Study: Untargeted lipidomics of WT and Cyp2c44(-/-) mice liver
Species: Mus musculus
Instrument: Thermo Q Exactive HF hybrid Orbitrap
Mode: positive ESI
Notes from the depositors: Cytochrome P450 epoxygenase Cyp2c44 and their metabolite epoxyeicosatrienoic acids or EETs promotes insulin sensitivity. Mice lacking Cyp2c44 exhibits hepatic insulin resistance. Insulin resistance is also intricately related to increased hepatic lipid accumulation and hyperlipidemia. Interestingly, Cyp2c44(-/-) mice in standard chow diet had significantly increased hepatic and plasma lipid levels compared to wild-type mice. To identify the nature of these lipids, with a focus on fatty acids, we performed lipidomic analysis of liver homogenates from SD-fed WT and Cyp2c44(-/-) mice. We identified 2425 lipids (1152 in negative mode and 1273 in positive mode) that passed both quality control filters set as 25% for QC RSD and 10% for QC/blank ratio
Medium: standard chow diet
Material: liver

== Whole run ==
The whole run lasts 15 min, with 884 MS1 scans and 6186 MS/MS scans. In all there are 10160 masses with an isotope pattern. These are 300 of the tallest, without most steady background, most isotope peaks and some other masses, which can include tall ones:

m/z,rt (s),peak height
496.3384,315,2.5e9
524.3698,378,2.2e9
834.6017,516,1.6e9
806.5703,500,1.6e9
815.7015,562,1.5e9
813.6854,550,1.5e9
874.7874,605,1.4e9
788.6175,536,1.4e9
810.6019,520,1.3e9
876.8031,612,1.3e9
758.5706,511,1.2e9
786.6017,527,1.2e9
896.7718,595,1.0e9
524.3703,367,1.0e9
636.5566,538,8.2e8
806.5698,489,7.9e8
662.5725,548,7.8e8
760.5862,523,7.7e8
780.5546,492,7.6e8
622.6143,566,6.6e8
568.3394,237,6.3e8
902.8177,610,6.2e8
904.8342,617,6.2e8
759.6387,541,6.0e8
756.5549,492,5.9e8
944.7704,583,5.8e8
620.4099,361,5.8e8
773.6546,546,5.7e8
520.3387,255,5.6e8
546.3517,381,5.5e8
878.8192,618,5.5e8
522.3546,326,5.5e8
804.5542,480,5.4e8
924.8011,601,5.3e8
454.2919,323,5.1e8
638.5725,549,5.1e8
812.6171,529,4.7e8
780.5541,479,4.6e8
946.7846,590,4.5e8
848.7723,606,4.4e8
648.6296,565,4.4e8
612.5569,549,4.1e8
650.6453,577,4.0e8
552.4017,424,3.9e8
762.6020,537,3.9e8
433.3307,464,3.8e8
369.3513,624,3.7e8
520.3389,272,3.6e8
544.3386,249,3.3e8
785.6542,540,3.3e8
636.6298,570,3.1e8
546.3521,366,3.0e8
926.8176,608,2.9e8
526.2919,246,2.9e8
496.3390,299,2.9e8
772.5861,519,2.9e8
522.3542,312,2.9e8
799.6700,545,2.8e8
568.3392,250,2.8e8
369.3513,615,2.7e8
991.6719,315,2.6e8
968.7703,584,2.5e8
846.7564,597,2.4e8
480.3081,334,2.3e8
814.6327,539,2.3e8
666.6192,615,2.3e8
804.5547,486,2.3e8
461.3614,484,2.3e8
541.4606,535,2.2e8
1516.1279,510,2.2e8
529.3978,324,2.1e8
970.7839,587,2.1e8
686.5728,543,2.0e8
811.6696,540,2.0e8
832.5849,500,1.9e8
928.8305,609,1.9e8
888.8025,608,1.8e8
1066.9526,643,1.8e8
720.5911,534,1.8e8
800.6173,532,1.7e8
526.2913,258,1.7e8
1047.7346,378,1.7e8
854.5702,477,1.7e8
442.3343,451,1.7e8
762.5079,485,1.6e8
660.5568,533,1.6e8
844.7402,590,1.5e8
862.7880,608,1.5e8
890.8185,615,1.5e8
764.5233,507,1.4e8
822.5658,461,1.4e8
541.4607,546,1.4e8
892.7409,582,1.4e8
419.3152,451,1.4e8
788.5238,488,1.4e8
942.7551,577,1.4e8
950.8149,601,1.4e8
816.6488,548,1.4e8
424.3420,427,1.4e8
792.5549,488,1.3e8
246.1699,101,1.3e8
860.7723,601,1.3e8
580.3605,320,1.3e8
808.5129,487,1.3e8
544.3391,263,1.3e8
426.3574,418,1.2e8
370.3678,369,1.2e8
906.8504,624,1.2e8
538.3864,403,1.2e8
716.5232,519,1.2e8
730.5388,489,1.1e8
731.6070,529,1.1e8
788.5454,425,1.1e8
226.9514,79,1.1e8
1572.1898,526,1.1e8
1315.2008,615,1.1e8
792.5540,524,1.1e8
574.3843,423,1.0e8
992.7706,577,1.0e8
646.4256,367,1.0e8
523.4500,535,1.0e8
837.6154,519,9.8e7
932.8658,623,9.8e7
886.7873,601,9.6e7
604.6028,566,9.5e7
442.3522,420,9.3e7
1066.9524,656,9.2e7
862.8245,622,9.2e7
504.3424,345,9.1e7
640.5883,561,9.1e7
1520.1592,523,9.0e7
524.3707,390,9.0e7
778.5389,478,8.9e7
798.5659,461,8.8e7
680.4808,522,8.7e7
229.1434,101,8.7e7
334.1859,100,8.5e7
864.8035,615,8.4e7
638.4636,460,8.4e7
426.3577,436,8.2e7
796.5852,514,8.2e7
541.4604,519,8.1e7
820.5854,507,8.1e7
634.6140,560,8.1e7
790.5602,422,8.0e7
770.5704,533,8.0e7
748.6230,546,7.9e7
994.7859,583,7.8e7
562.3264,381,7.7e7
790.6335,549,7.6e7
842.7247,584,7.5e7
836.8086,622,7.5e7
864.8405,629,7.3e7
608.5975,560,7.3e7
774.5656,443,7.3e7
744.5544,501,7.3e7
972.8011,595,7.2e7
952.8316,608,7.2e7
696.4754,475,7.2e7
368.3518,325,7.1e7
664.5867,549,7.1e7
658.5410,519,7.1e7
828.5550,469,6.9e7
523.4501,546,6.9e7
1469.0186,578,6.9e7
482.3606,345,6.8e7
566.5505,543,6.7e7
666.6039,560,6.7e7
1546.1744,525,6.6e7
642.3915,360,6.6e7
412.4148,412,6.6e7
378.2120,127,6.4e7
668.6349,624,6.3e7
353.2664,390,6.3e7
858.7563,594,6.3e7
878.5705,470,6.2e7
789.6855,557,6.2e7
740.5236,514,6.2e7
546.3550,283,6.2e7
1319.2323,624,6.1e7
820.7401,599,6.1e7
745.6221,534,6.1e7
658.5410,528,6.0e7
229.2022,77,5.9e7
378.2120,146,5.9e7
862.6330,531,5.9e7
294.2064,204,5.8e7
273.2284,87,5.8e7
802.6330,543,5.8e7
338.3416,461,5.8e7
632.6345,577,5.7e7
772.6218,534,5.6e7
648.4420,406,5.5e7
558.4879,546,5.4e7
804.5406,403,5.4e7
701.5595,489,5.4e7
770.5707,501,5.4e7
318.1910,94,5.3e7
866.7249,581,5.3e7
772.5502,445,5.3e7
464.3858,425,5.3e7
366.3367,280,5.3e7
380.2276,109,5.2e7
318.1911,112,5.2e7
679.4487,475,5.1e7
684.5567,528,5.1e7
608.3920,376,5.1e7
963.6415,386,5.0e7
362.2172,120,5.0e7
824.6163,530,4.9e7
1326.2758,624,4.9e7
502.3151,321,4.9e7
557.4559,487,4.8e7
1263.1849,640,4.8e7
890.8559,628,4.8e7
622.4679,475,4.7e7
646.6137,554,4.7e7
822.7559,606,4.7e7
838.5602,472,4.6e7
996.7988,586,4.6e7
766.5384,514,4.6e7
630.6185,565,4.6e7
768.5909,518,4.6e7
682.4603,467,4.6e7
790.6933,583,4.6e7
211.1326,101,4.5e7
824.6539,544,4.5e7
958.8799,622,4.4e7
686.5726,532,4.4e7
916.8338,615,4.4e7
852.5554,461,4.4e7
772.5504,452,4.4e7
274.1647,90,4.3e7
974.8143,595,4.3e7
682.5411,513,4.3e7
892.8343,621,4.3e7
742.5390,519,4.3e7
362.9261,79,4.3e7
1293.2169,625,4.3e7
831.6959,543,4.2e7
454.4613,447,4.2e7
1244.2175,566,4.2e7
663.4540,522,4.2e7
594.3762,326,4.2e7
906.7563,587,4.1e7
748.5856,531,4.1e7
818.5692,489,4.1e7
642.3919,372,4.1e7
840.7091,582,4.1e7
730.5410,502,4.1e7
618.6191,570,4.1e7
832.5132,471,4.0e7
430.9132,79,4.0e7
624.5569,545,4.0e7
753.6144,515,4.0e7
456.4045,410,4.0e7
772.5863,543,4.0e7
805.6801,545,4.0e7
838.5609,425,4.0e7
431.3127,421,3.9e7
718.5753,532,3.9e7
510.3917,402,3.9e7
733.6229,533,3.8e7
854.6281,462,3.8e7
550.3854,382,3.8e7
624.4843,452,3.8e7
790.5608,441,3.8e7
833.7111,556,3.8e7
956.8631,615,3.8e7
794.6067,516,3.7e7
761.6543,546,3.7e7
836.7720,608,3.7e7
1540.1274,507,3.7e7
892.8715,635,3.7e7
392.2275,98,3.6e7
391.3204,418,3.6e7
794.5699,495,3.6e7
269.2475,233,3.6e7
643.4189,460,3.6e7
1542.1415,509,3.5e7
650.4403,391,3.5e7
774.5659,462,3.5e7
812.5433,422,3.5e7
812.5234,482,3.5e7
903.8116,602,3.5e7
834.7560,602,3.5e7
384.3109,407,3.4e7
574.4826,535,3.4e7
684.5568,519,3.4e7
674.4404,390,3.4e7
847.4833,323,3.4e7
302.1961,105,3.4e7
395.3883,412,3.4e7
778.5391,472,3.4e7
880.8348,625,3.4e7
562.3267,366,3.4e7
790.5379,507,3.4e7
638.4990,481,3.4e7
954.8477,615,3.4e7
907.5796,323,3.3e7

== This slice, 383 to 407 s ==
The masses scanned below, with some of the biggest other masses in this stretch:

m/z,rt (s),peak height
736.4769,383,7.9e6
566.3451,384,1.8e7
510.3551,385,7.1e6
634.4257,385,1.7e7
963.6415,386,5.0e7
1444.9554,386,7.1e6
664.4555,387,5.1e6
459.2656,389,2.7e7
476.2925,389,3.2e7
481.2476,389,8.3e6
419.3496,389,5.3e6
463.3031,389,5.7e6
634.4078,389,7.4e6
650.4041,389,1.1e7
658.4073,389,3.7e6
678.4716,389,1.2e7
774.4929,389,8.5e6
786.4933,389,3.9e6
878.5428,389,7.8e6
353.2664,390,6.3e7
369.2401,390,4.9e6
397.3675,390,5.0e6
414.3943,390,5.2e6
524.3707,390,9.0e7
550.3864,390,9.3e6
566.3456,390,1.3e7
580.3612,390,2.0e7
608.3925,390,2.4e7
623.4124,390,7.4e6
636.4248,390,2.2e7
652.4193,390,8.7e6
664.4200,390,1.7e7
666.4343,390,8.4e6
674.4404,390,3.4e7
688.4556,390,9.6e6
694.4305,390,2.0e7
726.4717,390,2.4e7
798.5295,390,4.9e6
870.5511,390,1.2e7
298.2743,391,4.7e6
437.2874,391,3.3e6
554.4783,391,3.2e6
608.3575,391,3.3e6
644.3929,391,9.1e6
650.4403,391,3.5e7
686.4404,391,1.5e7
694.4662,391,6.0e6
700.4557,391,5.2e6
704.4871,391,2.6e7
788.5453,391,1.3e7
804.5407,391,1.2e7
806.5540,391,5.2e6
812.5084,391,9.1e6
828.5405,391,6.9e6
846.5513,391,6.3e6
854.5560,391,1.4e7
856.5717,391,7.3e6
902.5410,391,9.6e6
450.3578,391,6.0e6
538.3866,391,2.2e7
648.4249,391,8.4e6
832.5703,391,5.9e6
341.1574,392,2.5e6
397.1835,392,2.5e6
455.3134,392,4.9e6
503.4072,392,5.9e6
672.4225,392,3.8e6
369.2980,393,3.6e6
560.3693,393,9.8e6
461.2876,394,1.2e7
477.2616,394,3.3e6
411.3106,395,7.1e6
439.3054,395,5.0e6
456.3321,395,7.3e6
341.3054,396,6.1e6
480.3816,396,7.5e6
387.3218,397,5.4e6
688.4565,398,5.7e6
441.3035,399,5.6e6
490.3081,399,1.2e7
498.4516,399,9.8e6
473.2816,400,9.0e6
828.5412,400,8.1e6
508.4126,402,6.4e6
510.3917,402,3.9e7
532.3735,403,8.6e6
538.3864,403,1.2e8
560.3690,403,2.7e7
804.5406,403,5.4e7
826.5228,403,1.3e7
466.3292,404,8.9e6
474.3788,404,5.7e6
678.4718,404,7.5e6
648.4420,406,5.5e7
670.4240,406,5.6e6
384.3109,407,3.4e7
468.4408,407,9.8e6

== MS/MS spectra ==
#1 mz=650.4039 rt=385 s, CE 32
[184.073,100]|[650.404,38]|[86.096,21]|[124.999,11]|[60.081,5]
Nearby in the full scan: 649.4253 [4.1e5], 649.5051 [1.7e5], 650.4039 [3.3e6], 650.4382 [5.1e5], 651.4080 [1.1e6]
[M]+ of PC 24:2;O2, C32H61NO10P. Estimated probability 0.95.
Peak assignments:
- m/z 650.404 precursor
- m/z 184.073 C5H15NO4P+
- m/z 124.999 C2H6O4P+
- m/z 86.096 C5H12N+
- m/z 60.081 C3H10N+

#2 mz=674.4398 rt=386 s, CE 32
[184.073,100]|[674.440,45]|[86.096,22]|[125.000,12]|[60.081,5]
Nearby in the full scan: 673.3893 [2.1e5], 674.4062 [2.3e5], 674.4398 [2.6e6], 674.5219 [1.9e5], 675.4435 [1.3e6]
Best ion formula, uncertain: C35H65NO9P+. Estimated probability 0.90. Class: Glycerophospholipids.
Peak assignments:
- m/z 674.440 precursor
- m/z 184.073 C5H15NO4P+
- m/z 125.000 C2H6O4P+
- m/z 86.096 C5H12N+
- m/z 60.081 C3H10N+

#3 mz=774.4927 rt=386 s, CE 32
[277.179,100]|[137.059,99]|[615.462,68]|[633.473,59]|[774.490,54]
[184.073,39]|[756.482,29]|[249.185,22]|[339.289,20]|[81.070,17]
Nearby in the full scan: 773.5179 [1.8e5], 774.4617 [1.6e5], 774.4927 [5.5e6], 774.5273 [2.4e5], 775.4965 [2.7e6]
Neutral losses: H2O to 756.482, C2H8NO4P to 633.473. Fragments with one fitting formula: 81.070 C6H9+.

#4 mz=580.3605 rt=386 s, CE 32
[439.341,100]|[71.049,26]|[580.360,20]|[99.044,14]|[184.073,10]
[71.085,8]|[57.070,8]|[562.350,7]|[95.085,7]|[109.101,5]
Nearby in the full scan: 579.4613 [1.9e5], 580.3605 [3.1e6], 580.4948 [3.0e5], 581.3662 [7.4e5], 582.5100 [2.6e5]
The ion is C28H55NO9P+. Estimated probability 1.00. Class: Glycerophospholipids.
Peak assignments:
- m/z 580.360 precursor
- m/z 562.350 C28H53NO8P+ loss of H2O
- m/z 439.341 C26H47O5+ loss of C2H8NO4P
- m/z 184.073 C5H15NO4P+
- m/z 109.101 C8H13+
- m/z 99.044 C5H7O2+
- m/z 95.085 C7H11+
- m/z 71.085 C5H11+
- m/z 71.049 C4H7O+
- m/z 57.070 C4H9+

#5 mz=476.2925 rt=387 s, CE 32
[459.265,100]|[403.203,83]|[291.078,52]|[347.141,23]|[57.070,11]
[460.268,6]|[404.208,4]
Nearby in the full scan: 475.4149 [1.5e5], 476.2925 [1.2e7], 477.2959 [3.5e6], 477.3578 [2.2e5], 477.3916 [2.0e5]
Ranked ion formulas (unconfirmed): C27H43NO4P+ 0.30; C29H38N3O3+ 0.28. Neutral losses: NH3 to 459.265. Fragments with one fitting formula: 57.070 C4H9+.

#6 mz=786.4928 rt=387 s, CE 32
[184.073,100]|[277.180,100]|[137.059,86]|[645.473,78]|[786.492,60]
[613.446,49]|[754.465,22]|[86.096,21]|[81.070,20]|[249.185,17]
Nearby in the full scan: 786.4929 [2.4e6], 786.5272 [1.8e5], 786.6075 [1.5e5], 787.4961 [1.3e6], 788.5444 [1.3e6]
Neutral losses: CH4O to 754.465, C2H8NO4P to 645.473. Fragments with one fitting formula: 86.096 C5H12N+, 81.070 C6H9+.

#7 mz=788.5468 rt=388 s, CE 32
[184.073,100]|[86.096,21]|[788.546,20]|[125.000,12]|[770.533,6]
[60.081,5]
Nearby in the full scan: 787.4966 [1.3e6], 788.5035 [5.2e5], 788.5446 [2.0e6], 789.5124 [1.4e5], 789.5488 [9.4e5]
Probably PS 36:2, C42H78NO10P, as [M+H]+. Estimated probability 0.84.
Peak assignments:
- m/z 788.546 precursor
- m/z 770.533 C42H77NO9P+ loss of H2O
- m/z 184.073 C5H15NO4P+
- m/z 125.000 C2H6O4P+
- m/z 86.096 C5H12N+
- m/z 60.081 C3H10N+

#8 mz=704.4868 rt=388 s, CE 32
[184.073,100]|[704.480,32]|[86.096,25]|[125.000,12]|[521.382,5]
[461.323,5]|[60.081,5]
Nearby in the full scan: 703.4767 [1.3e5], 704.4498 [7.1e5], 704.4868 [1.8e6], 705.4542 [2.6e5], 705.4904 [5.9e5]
Ranked ion formulas (unconfirmed): C37H71NO9P+ 0.59. The first would be C37H70NO9P as [M+H]+. Assuming C37H71NO9P+: assigned product ions: 521.382 C31H53O6+, 184.073 C5H15NO4P+, 125.000 C2H6O4P+, 86.096 C5H12N+, 60.081 C3H10N+.

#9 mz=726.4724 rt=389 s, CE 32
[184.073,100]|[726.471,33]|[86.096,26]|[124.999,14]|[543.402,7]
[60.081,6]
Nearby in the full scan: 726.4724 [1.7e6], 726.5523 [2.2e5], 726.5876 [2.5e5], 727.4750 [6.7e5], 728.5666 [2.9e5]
Fragments with one fitting formula: 86.096 C5H12N+, 60.081 C3H10N+.

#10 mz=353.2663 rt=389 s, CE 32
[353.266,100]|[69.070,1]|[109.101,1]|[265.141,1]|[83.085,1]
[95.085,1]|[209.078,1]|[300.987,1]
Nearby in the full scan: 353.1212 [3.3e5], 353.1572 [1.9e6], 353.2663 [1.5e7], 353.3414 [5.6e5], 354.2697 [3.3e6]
Probably MG 16:0, C19H38O4, as [M+Na]+. This ion alone may not settle the call. Estimated probability 0.76.
Peak assignments:
- m/z 353.266 precursor
- m/z 109.101 C8H13+
- m/z 95.085 C7H11+
- m/z 83.085 C6H11+
- m/z 69.070 C5H9+

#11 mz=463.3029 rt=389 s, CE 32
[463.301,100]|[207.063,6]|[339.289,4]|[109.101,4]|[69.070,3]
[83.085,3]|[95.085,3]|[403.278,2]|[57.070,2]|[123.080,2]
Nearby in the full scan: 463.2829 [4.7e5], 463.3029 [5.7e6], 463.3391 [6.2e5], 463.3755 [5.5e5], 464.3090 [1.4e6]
Fragments with one fitting formula: 109.101 C8H13+, 95.085 C7H11+, 83.085 C6H11+, 69.070 C5H9+, 57.070 C4H9+.

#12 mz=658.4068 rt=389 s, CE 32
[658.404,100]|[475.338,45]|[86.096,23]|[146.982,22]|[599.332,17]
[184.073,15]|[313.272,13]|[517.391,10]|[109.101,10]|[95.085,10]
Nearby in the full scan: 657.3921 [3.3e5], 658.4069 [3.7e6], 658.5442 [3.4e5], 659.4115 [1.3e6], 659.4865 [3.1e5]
The ion is C32H62NNaO9P+. Estimated probability 0.97. Class: Glycerophospholipids. This ion alone may not settle the call.
Peak assignments:
- m/z 658.404 precursor
- m/z 599.332 C29H53NaO9P+ loss of C3H9N
- m/z 313.272 C19H37O3+
- m/z 146.982 C2H5NaO4P+
- m/z 109.101 C8H13+
- m/z 95.085 C7H11+
- m/z 86.096 C5H12N+

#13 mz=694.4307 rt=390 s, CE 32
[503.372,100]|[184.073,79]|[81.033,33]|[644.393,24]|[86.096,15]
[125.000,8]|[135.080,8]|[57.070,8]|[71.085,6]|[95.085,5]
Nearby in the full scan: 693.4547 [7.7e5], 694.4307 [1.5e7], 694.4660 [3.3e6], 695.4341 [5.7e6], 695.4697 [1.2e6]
Ranked ion formulas (unconfirmed): C34H65NO11P+ 0.28. Fragments with one fitting formula: 86.096 C5H12N+, 71.085 C5H11+, 57.070 C4H9+.

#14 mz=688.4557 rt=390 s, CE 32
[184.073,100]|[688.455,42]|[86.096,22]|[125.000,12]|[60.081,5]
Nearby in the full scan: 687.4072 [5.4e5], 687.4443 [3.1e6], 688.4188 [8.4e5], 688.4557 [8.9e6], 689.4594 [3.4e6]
Best ion formula, uncertain: C36H67NO9P+. Estimated probability 0.88. Class: Glycerophospholipids.
Peak assignments:
- m/z 688.455 precursor
- m/z 184.073 C5H15NO4P+
- m/z 125.000 C2H6O4P+
- m/z 86.096 C5H12N+
- m/z 60.081 C3H10N+

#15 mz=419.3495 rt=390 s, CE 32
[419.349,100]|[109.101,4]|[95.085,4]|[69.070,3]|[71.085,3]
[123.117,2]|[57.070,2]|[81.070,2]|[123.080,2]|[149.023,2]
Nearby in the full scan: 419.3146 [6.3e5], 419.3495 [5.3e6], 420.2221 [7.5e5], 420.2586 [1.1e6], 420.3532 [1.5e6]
The ion is C27H47O3+. Estimated probability 0.99.
Peak assignments:
- m/z 419.349 precursor
- m/z 109.101 C8H13+
- m/z 95.085 C7H11+
- m/z 81.070 C6H9+
- m/z 71.085 C5H11+
- m/z 69.070 C5H9+
- m/z 57.070 C4H9+

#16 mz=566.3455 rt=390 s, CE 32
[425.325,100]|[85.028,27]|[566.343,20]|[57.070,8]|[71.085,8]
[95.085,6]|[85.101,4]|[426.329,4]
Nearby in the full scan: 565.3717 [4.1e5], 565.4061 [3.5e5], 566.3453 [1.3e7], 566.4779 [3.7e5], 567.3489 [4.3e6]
The ion is C27H53NO9P+. Estimated probability 0.96. Class: Glycerophospholipids.
Peak assignments:
- m/z 566.343 precursor
- m/z 425.325 C25H45O5+ loss of C2H8NO4P
- m/z 95.085 C7H11+
- m/z 85.101 C6H13+
- m/z 85.028 C4H5O2+
- m/z 71.085 C5H11+
- m/z 57.070 C4H9+

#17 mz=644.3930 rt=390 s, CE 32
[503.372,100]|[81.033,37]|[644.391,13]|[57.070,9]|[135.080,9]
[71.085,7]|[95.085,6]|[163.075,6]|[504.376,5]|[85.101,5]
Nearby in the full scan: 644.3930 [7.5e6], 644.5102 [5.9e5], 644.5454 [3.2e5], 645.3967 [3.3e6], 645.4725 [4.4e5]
The ion is C31H60NNaO9P+. Estimated probability 0.94. Class: Glycerophospholipids. A better scan would help confirm this.
Peak assignments:
- m/z 644.391 precursor
- m/z 503.372 C29H52NaO5+ loss of C2H8NO4P
- m/z 163.075 C10H11O2+
- m/z 135.080 C9H11O+
- m/z 95.085 C7H11+
- m/z 85.101 C6H13+
- m/z 81.033 C5H5O+
- m/z 71.085 C5H11+
- m/z 57.070 C4H9+

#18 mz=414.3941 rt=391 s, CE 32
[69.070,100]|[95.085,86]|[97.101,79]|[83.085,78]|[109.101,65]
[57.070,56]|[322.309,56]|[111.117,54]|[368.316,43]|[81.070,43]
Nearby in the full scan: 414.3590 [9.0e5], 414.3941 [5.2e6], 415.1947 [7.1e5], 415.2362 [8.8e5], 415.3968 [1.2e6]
The ion is C25H52NO3+. This ion alone may not settle the call. Estimated probability 0.98.
Peak assignments:
- m/z 111.117 C8H15+
- m/z 109.101 C8H13+
- m/z 97.101 C7H13+
- m/z 95.085 C7H11+
- m/z 83.085 C6H11+
- m/z 81.070 C6H9+
- m/z 69.070 C5H9+
- m/z 57.070 C4H9+

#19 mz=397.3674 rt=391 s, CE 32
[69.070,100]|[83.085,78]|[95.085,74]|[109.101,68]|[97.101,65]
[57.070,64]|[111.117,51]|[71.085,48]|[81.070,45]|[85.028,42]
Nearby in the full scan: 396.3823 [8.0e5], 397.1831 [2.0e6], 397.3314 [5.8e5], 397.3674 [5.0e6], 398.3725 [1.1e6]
Comes out with scan 18, and together they fit one molecule, C25H48O3, as [M+NH4]+ there and [M+H]+ here. That would make the ion C25H49O3+.
Peak assignments:
- m/z 111.117 C8H15+
- m/z 109.101 C8H13+
- m/z 97.101 C7H13+
- m/z 95.085 C7H11+
- m/z 83.085 C6H11+
- m/z 81.070 C6H9+
- m/z 71.085 C5H11+
- m/z 69.070 C5H9+
- m/z 57.070 C4H9+

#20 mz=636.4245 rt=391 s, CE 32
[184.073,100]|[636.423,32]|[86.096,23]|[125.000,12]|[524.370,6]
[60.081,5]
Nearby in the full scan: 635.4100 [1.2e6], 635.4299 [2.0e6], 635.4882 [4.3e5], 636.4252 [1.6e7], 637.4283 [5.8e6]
The ion is C32H63NO9P+. Estimated probability 0.99. Class: Glycerophospholipids.
Peak assignments:
- m/z 636.423 precursor
- m/z 524.370 C26H55NO7P+ loss of C6H8O2
- m/z 184.073 C5H15NO4P+
- m/z 125.000 C2H6O4P+
- m/z 86.096 C5H12N+
- m/z 60.081 C3H10N+

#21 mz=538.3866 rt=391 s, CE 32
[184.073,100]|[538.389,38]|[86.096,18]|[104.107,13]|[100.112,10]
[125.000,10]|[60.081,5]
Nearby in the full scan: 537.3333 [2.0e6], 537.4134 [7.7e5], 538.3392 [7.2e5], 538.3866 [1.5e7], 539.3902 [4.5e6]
Level 3: LPC 19:0 | C27H56NO7P | [M+H]+. Branching and the place of the chain on the backbone are not determined.
Peak assignments:
- m/z 538.389 precursor
- m/z 184.073 C5H15NO4P+
- m/z 125.000 C2H6O4P+
- m/z 104.107 C5H14NO+
- m/z 100.112 C6H14N+
- m/z 86.096 C5H12N+
- m/z 60.081 C3H10N+

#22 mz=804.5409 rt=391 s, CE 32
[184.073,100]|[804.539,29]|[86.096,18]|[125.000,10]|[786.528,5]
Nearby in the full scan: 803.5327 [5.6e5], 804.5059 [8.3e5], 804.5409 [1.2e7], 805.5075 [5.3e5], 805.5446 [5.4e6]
Best ion formula, uncertain: C42H79NO11P+. This ion alone may not settle the call. Estimated probability 0.53.
Peak assignments:
- m/z 804.539 precursor
- m/z 786.528 C42H77NO10P+ loss of H2O
- m/z 184.073 C5H15NO4P+
- m/z 125.000 C2H6O4P+
- m/z 86.096 C5H12N+

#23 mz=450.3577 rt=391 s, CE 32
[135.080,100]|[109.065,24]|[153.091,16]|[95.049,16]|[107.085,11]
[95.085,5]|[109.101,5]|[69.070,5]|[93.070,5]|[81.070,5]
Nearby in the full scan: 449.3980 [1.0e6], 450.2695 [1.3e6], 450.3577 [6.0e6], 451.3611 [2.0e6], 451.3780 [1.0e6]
Likely formula C27H44O4 ([M+NH4]+, ion C27H48NO4+). Estimated probability 0.85.
Peak assignments:
- m/z 153.091 C9H13O2+
- m/z 135.080 C9H11O+
- m/z 109.101 C8H13+
- m/z 109.065 C7H9O+
- m/z 107.085 C8H11+
- m/z 95.085 C7H11+
- m/z 95.049 C6H7O+
- m/z 93.070 C7H9+
- m/z 81.070 C6H9+
- m/z 69.070 C5H9+

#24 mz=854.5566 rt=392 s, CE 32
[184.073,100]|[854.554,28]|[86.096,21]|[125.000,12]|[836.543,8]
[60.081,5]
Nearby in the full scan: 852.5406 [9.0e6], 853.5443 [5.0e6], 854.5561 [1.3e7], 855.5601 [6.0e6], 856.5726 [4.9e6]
Tentatively the lipid PC 38:6;O3 (C46H80NO11P, [M+H]+). Estimated probability 0.64.
Peak assignments:
- m/z 854.554 precursor
- m/z 836.543 C46H79NO10P+ loss of H2O
- m/z 184.073 C5H15NO4P+
- m/z 125.000 C2H6O4P+
- m/z 86.096 C5H12N+
- m/z 60.081 C3H10N+

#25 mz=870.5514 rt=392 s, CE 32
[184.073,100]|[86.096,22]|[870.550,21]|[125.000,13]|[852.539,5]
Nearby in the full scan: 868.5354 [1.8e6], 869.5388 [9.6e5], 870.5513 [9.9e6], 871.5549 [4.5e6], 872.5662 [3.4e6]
Best ion formula, uncertain: C46H81NO12P+. Estimated probability 0.76. Class: Glycerophospholipids.
Peak assignments:
- m/z 870.550 precursor
- m/z 852.539 C46H79NO11P+ loss of H2O
- m/z 184.073 C5H15NO4P+
- m/z 125.000 C2H6O4P+
- m/z 86.096 C5H12N+
Candidates, with the chance of each:
- CCCCCC(O)C=CC1C(=O)CC(O)C1CCCCCCC(=O)OC(COC(=O)CCCCCCCCc1oc(CCC)c(C)c1C)COP(=O)(O)OCC[N+](C)(C)C as [M+H]+, p=0.15
- CCCCCC(O)C=CC1C(=O)CC(O)C1CCCCCCC(=O)OCC(COP(=O)(O)OCC[N+](C)(C)C)OC(=O)CCCCCCCCc1oc(CCC)c(C)c1C as [M+H]+, p=0.08
- CCC=CCC(C=CC1C2CC(OO2)C1CC=CCCCC(=O)OC(COC(=O)CCCCCCCC=CCCCCCCCC)COP(=O)([O-])OCC[N+](C)(C)C)OO as [M+H]+, p=0.03
- not listed, p=0.74

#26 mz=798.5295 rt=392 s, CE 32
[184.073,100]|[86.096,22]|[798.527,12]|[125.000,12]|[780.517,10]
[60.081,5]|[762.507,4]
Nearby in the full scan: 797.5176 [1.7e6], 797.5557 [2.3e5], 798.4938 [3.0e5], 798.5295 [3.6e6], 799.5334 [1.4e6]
Neutral losses: H2O to 780.517. Fragments with one fitting formula: 86.096 C5H12N+.

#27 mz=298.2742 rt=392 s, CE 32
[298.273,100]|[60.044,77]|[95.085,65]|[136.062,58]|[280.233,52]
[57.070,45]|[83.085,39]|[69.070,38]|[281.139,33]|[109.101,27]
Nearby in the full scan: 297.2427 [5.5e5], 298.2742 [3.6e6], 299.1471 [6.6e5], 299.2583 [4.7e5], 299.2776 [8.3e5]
The ion is C18H36NO2+. Estimated probability 0.94.
Peak assignments:
- m/z 298.273 precursor
- m/z 109.101 C8H13+ loss of C10H23NO2
- m/z 95.085 C7H11+
- m/z 83.085 C6H11+
- m/z 69.070 C5H9+
- m/z 60.044 C2H6NO+
- m/z 57.070 C4H9+

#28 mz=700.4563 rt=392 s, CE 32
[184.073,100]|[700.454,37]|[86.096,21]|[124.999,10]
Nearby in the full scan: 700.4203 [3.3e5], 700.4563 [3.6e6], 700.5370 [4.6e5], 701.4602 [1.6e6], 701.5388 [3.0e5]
The ion is C35H68NNaO9P+. Estimated probability 0.93. Class: Glycerophospholipids. A better scan would help confirm this.
Peak assignments:
- m/z 700.454 precursor
- m/z 86.096 C5H12N+

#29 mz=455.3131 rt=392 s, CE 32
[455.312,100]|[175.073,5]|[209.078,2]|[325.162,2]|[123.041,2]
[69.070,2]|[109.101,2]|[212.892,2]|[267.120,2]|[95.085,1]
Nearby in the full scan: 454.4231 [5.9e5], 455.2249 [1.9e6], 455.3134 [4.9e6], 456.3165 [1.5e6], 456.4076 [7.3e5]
Comes out with scan 23, and the two masses fit one molecule, C27H44O4, as [M+NH4]+ there and [M+Na]+ here. The ion is then C27H44NaO4+.
Peak assignments:
- m/z 455.312 precursor
- m/z 209.078 C9H14NaO4+
- m/z 175.073 C9H12NaO2+
- m/z 123.041 C5H8NaO2+
- m/z 109.101 C8H13+
- m/z 95.085 C7H11+
- m/z 69.070 C5H9+

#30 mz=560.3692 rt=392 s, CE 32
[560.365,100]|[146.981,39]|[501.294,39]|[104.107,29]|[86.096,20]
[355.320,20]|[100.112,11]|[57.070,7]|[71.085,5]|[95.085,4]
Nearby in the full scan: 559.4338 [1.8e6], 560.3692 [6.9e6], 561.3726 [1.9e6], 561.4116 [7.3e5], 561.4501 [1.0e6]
Appears at about the same time as scan 21, and the two masses fit one molecule, C27H56NO7P, as [M+H]+ there and [M+Na]+ here. Probably LPC 19:0, C27H56NO7P, as [M+Na]+. Estimated probability 0.86.
Peak assignments:
- m/z 560.365 precursor
- m/z 501.294 C24H47NaO7P+ loss of C3H9N
- m/z 355.320 C22H43O3+
- m/z 146.981 C2H5NaO4P+
- m/z 104.107 C5H14NO+
- m/z 100.112 C6H14N+
- m/z 95.085 C7H11+
- m/z 86.096 C5H12N+
- m/z 71.085 C5H11+
- m/z 57.070 C4H9+

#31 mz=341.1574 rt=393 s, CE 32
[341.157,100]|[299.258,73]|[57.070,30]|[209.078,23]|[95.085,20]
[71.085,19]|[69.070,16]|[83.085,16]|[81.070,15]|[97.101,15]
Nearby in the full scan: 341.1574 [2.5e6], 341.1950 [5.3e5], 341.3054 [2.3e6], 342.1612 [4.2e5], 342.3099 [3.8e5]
Best ion formula, uncertain: C15H26NaO7+. This spectrum alone may not be enough to confirm it. Estimated probability 0.58. The spectrum may be mixed.
Peak assignments:
- m/z 341.157 precursor
- m/z 209.078 C9H14NaO4+ loss of C6H12O3
- m/z 97.101 C7H13+
- m/z 95.085 C7H11+
- m/z 83.085 C6H11+
- m/z 81.070 C6H9+
- m/z 71.085 C5H11+
- m/z 69.070 C5H9+
- m/z 57.070 C4H9+

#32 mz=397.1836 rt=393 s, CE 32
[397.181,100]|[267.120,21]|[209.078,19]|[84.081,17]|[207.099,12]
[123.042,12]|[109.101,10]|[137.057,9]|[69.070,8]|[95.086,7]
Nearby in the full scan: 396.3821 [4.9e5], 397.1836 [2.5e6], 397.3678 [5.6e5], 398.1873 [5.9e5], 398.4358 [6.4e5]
Fragments with one fitting formula: 109.101 C8H13+, 95.086 C7H11+, 84.081 C5H10N+, 69.070 C5H9+. Often a marker: 84.081 (lysine or pipecolate immonium); isomers are possible. The spectrum may be mixed.

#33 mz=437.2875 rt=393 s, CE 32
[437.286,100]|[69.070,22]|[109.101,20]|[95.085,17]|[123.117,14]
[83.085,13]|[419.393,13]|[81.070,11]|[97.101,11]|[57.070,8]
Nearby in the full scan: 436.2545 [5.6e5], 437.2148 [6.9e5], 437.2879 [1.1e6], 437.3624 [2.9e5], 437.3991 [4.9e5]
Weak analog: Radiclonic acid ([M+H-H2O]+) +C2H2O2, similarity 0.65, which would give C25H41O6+. Ranked ion formulas (unconfirmed): C25H41O6+ 0.52; C23H42NaO6+ 0.27; C20H41N2O8+ 0.13. Assuming C25H41O6+: peaks explained: 109.101 C8H13+, 97.101 C7H13+, 95.085 C7H11+, 83.085 C6H11+, 81.070 C6H9+, 69.070 C5H9+, 57.070 C4H9+. The spectrum may be mixed.

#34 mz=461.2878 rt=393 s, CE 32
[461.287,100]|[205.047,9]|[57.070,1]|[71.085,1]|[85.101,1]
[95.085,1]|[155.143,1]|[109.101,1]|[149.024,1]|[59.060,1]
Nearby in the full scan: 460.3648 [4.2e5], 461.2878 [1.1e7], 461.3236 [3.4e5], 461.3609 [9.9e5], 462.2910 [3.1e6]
Likely formula C25H42O6 ([M+Na]+, ion C25H42NaO6+). Estimated probability 0.83.
Peak assignments:
- m/z 461.287 precursor
- m/z 205.047 C9H10NaO4+
- m/z 155.143 C10H19O+
- m/z 149.024 C8H5O3+
- m/z 109.101 C8H13+
- m/z 95.085 C7H11+
- m/z 85.101 C6H13+
- m/z 71.085 C5H11+
- m/z 57.070 C4H9+

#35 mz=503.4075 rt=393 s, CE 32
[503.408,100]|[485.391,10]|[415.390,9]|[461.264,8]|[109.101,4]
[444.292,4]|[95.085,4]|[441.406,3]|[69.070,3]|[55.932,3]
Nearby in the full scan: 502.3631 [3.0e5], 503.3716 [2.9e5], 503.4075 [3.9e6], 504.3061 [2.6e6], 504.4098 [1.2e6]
Fragments with one fitting formula: 109.101 C8H13+, 95.085 C7H11+, 69.070 C5H9+.

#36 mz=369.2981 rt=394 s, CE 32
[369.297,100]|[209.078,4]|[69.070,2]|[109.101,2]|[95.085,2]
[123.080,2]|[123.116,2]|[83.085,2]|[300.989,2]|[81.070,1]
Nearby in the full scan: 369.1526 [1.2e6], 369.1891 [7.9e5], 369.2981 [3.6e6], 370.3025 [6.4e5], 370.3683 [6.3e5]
Fragments with one fitting formula: 109.101 C8H13+, 95.085 C7H11+, 83.085 C6H11+, 81.070 C6H9+, 69.070 C5H9+. The spectrum may be mixed.

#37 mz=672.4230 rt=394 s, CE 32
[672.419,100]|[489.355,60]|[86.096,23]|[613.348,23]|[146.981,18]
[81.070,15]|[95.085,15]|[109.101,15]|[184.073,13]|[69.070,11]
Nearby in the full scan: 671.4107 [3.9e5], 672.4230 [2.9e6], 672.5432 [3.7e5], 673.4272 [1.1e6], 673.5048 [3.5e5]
Likely formula C33H64NO9P ([M+Na]+, ion C33H64NNaO9P+). Estimated probability 0.92. Class: Glycerophospholipids.
Peak assignments:
- m/z 672.419 precursor
- m/z 613.348 C30H55NaO9P+ loss of C3H9N
- m/z 146.981 C2H5NaO4P+
- m/z 109.101 C8H13+
- m/z 95.085 C7H11+
- m/z 86.096 C5H12N+
- m/z 81.070 C6H9+
- m/z 69.070 C5H9+

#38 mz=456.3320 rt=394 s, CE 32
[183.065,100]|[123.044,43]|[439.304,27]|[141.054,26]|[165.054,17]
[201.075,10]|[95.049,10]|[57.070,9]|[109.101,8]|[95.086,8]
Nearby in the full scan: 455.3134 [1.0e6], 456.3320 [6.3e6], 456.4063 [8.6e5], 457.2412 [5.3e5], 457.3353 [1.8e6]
Appears at about the same time as scan 34, and together they fit one molecule, C25H42O6, as [M+Na]+ there and [M+NH4]+ here. The ion is then C25H46NO6+.
Peak assignments:
- m/z 439.304 C25H43O6+ loss of NH3
- m/z 201.075 C9H13O5+
- m/z 183.065 C9H11O4+
- m/z 165.054 C9H9O3+
- m/z 141.054 C7H9O3+
- m/z 123.044 C7H7O2+
- m/z 109.101 C8H13+
- m/z 95.086 C7H11+
- m/z 95.049 C6H7O+
- m/z 57.070 C4H9+

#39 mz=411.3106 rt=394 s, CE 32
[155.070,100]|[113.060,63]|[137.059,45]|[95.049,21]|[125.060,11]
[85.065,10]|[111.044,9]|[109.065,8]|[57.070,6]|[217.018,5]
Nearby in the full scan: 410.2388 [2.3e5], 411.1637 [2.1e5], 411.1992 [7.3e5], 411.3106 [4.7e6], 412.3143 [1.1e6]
Best ion formula, uncertain: C24H43O5+. Estimated probability 0.72.
Peak assignments:
- m/z 155.070 C8H11O3+
- m/z 137.059 C8H9O2+
- m/z 125.060 C7H9O2+
- m/z 113.060 C6H9O2+
- m/z 111.044 C6H7O2+
- m/z 109.065 C7H9O+
- m/z 95.049 C6H7O+
- m/z 85.065 C5H9O+
- m/z 57.070 C4H9+

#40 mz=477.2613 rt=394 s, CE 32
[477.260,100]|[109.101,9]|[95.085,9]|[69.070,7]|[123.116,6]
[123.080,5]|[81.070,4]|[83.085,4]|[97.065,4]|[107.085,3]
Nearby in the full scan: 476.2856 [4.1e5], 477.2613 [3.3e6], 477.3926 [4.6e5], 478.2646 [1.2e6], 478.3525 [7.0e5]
Comes out with scan 34, and the two masses fit one molecule, C25H42O6, as [M+Na]+ there and [M+K]+ here. The ion is then C25H42KO6+.
Peak assignments:
- m/z 477.260 precursor
- m/z 109.101 C8H13+
- m/z 107.085 C8H11+
- m/z 97.065 C6H9O+
- m/z 95.085 C7H11+
- m/z 83.085 C6H11+
- m/z 81.070 C6H9+
- m/z 69.070 C5H9+

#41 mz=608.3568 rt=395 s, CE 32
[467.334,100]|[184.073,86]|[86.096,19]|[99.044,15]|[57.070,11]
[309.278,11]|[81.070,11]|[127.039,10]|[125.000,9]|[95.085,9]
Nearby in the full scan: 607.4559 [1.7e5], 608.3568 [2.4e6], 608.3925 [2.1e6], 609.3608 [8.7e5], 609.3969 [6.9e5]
Best ion formula, uncertain: C29H55NO10P+. Estimated probability 0.53. The spectrum may be mixed.
Peak assignments:
- m/z 467.334 C27H47O6+ loss of C2H8NO4P
- m/z 309.278 C20H37O2+
- m/z 184.073 C5H15NO4P+
- m/z 127.039 C6H7O3+
- m/z 125.000 C2H6O4P+
- m/z 99.044 C5H7O2+
- m/z 95.085 C7H11+
- m/z 86.096 C5H12N+
- m/z 81.070 C6H9+
- m/z 57.070 C4H9+

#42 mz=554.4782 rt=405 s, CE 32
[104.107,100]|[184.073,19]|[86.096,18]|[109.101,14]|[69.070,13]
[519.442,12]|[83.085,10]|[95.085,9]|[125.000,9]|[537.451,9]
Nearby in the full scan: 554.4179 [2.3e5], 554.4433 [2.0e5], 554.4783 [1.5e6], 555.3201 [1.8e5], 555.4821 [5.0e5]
Best ion formula, uncertain: C33H64NO5+. Estimated probability 0.53.
Peak assignments:
- m/z 537.451 C33H61O5+ loss of NH3
- m/z 519.442 C33H59O4+ loss of H2O + NH3
- m/z 109.101 C8H13+
- m/z 104.107 C5H14NO+
- m/z 95.085 C7H11+
- m/z 86.096 C5H12N+
- m/z 83.085 C6H11+
- m/z 69.070 C5H9+

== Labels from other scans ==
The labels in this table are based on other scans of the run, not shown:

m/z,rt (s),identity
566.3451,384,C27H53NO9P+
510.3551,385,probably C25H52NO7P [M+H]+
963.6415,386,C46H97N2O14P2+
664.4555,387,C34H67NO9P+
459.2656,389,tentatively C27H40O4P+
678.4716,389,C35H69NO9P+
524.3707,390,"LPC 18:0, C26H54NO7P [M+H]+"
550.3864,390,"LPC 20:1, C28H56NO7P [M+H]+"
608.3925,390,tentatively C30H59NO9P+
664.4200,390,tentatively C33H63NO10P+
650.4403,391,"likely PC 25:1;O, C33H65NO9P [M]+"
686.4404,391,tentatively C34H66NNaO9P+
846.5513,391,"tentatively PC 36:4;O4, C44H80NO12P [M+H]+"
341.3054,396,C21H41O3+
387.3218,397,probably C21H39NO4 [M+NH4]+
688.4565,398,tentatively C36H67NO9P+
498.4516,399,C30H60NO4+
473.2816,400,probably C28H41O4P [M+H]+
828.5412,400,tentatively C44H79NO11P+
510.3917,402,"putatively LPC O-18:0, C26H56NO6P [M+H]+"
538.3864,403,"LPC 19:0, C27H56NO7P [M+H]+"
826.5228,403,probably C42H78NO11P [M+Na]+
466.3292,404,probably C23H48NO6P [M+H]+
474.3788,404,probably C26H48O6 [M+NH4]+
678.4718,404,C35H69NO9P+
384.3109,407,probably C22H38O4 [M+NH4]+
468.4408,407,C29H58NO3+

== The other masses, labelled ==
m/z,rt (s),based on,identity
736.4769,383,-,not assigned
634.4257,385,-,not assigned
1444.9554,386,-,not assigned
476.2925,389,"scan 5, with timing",probably [M+NH4]+ of the molecule that gives 459.2656 (tentatively C27H39O4P)
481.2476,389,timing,probably [M+Na]+ of the molecule that gives 459.2656 (tentatively C27H39O4P)
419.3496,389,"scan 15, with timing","C27H47O3+, though it may just be [M+Na]+ of the molecule that gives 397.3675 (C25H48O3)"
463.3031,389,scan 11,not assigned
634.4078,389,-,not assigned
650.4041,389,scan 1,"PC 24:2;O2, C32H61NO10P [M]+"
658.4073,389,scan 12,probably C32H62NNaO9P+
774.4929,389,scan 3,not assigned
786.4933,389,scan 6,not assigned
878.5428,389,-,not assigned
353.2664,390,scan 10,"likely MG 16:0, C19H38O4 [M+Na]+"
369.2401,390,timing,probably [M+K]+ of the molecule that gives 353.2664 (likely MG 16:0)
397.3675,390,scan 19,probably C25H48O3 [M+H]+
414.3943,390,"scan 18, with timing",probably [M+NH4]+ of the molecule that gives 397.3675 (C25H48O3)
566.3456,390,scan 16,C27H53NO9P+
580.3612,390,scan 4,C28H55NO9P+
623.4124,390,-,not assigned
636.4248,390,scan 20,C32H63NO9P+
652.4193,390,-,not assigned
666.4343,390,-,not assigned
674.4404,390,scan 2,tentatively C35H65NO9P+
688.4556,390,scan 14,tentatively C36H67NO9P+
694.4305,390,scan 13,not assigned
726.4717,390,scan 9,not assigned
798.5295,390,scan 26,not assigned
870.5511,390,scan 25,tentatively C46H81NO12P+
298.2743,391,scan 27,C18H36NO2+
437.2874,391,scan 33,not assigned
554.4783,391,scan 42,tentatively C33H64NO5+
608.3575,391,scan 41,tentatively C29H55NO10P+ (the spectrum may be mixed)
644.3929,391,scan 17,probably C31H60NNaO9P+
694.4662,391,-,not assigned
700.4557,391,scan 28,probably C35H68NNaO9P+
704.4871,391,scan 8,not assigned
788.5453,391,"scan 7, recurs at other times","likely PS 36:2, C42H78NO10P [M+H]+ (perhaps background, or a peak's tail)"
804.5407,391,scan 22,tentatively C42H79NO11P+
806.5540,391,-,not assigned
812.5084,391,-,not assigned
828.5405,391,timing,probably [M+H-H2O]+ of the molecule that gives 846.5513 (tentatively PC 36:4;O4)
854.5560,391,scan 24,"tentatively PC 38:6;O3, C46H80NO11P [M+H]+"
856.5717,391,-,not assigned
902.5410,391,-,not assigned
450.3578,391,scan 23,probably C27H44O4 [M+NH4]+
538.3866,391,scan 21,"LPC 19:0, C27H56NO7P [M+H]+"
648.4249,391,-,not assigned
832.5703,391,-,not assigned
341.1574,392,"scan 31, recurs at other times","tentatively C15H26NaO7+ (the spectrum may be mixed) (perhaps background, or a peak's tail)"
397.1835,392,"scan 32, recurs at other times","not assigned (perhaps background, or a peak's tail)"
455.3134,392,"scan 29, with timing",probably [M+Na]+ of the molecule that gives 450.3578 (C27H44O4)
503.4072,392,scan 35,not assigned
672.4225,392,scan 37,probably C33H64NO9P [M+Na]+
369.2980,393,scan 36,not assigned
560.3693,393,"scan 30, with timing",probably [M+Na]+ of the molecule that gives 538.3866 (LPC 19:0)
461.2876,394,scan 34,probably C25H42O6 [M+Na]+
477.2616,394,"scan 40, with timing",probably [M+K]+ of the molecule that gives 461.2876 (C25H42O6)
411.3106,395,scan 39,tentatively C24H43O5+
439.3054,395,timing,probably [M+H]+ of the molecule that gives 461.2876 (C25H42O6)
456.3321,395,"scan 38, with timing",probably [M+NH4]+ of the molecule that gives 461.2876 (C25H42O6)
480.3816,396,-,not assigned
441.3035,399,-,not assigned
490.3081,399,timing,probably [M+NH4]+ of the molecule that gives 473.2816 (C28H41O4P)
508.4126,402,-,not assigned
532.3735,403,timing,probably [M+Na]+ of the molecule that gives 510.3917 (putatively LPC O-18:0)
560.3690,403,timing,probably [M+Na]+ of the molecule that gives 538.3864 (LPC 19:0)
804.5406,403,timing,probably [M+H]+ of the molecule that gives 826.5228 (C42H78NO11P)
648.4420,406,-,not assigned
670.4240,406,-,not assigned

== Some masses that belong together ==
- At 389 s, 3 masses probably come from one molecule, C27H39O4P: 459.2656 [M+H]+, 481.2476 [M+Na]+ and 476.2925 [M+NH4]+.
- At 390 s, 2 masses probably come from one molecule, likely MG 16:0 (C19H38O4): 353.2664 [M+Na]+ and 369.2401 [M+K]+.
- At 390 s, 2 masses probably come from one molecule, C25H48O3: 397.3675 [M+H]+ and 414.3943 [M+NH4]+.
- At 391 s, 2 masses probably come from one molecule, tentatively PC 36:4;O4 (C44H80NO12P): 846.5513 [M+H]+ and 828.5405 [M+H-H2O]+.
- At 391 s, 2 masses probably come from one molecule, LPC 19:0 (C27H56NO7P): 538.3866 [M+H]+ and 560.3693 [M+Na]+.
- At 391 s, 2 masses probably come from one molecule, C27H44O4: 450.3578 [M+NH4]+ and 455.3134 [M+Na]+.
- At 394 s, 4 masses probably come from one molecule, C25H42O6: 461.2876 [M+Na]+, 439.3054 [M+H]+, 456.3321 [M+NH4]+ and 477.2616 [M+K]+.
- At 400 s, 2 masses probably come from one molecule, C28H41O4P: 473.2816 [M+H]+ and 490.3081 [M+NH4]+.
- At 402 s, 2 masses probably come from one molecule, putatively LPC O-18:0 (C26H56NO6P): 510.3917 [M+H]+ and 532.3735 [M+Na]+.
- At 403 s, 2 masses probably come from one molecule, LPC 19:0 (C27H56NO7P): 538.3864 [M+H]+ and 560.3690 [M+Na]+.
- At 403 s, 2 masses probably come from one molecule, C42H78NO11P: 826.5228 [M+Na]+ and 804.5406 [M+H]+.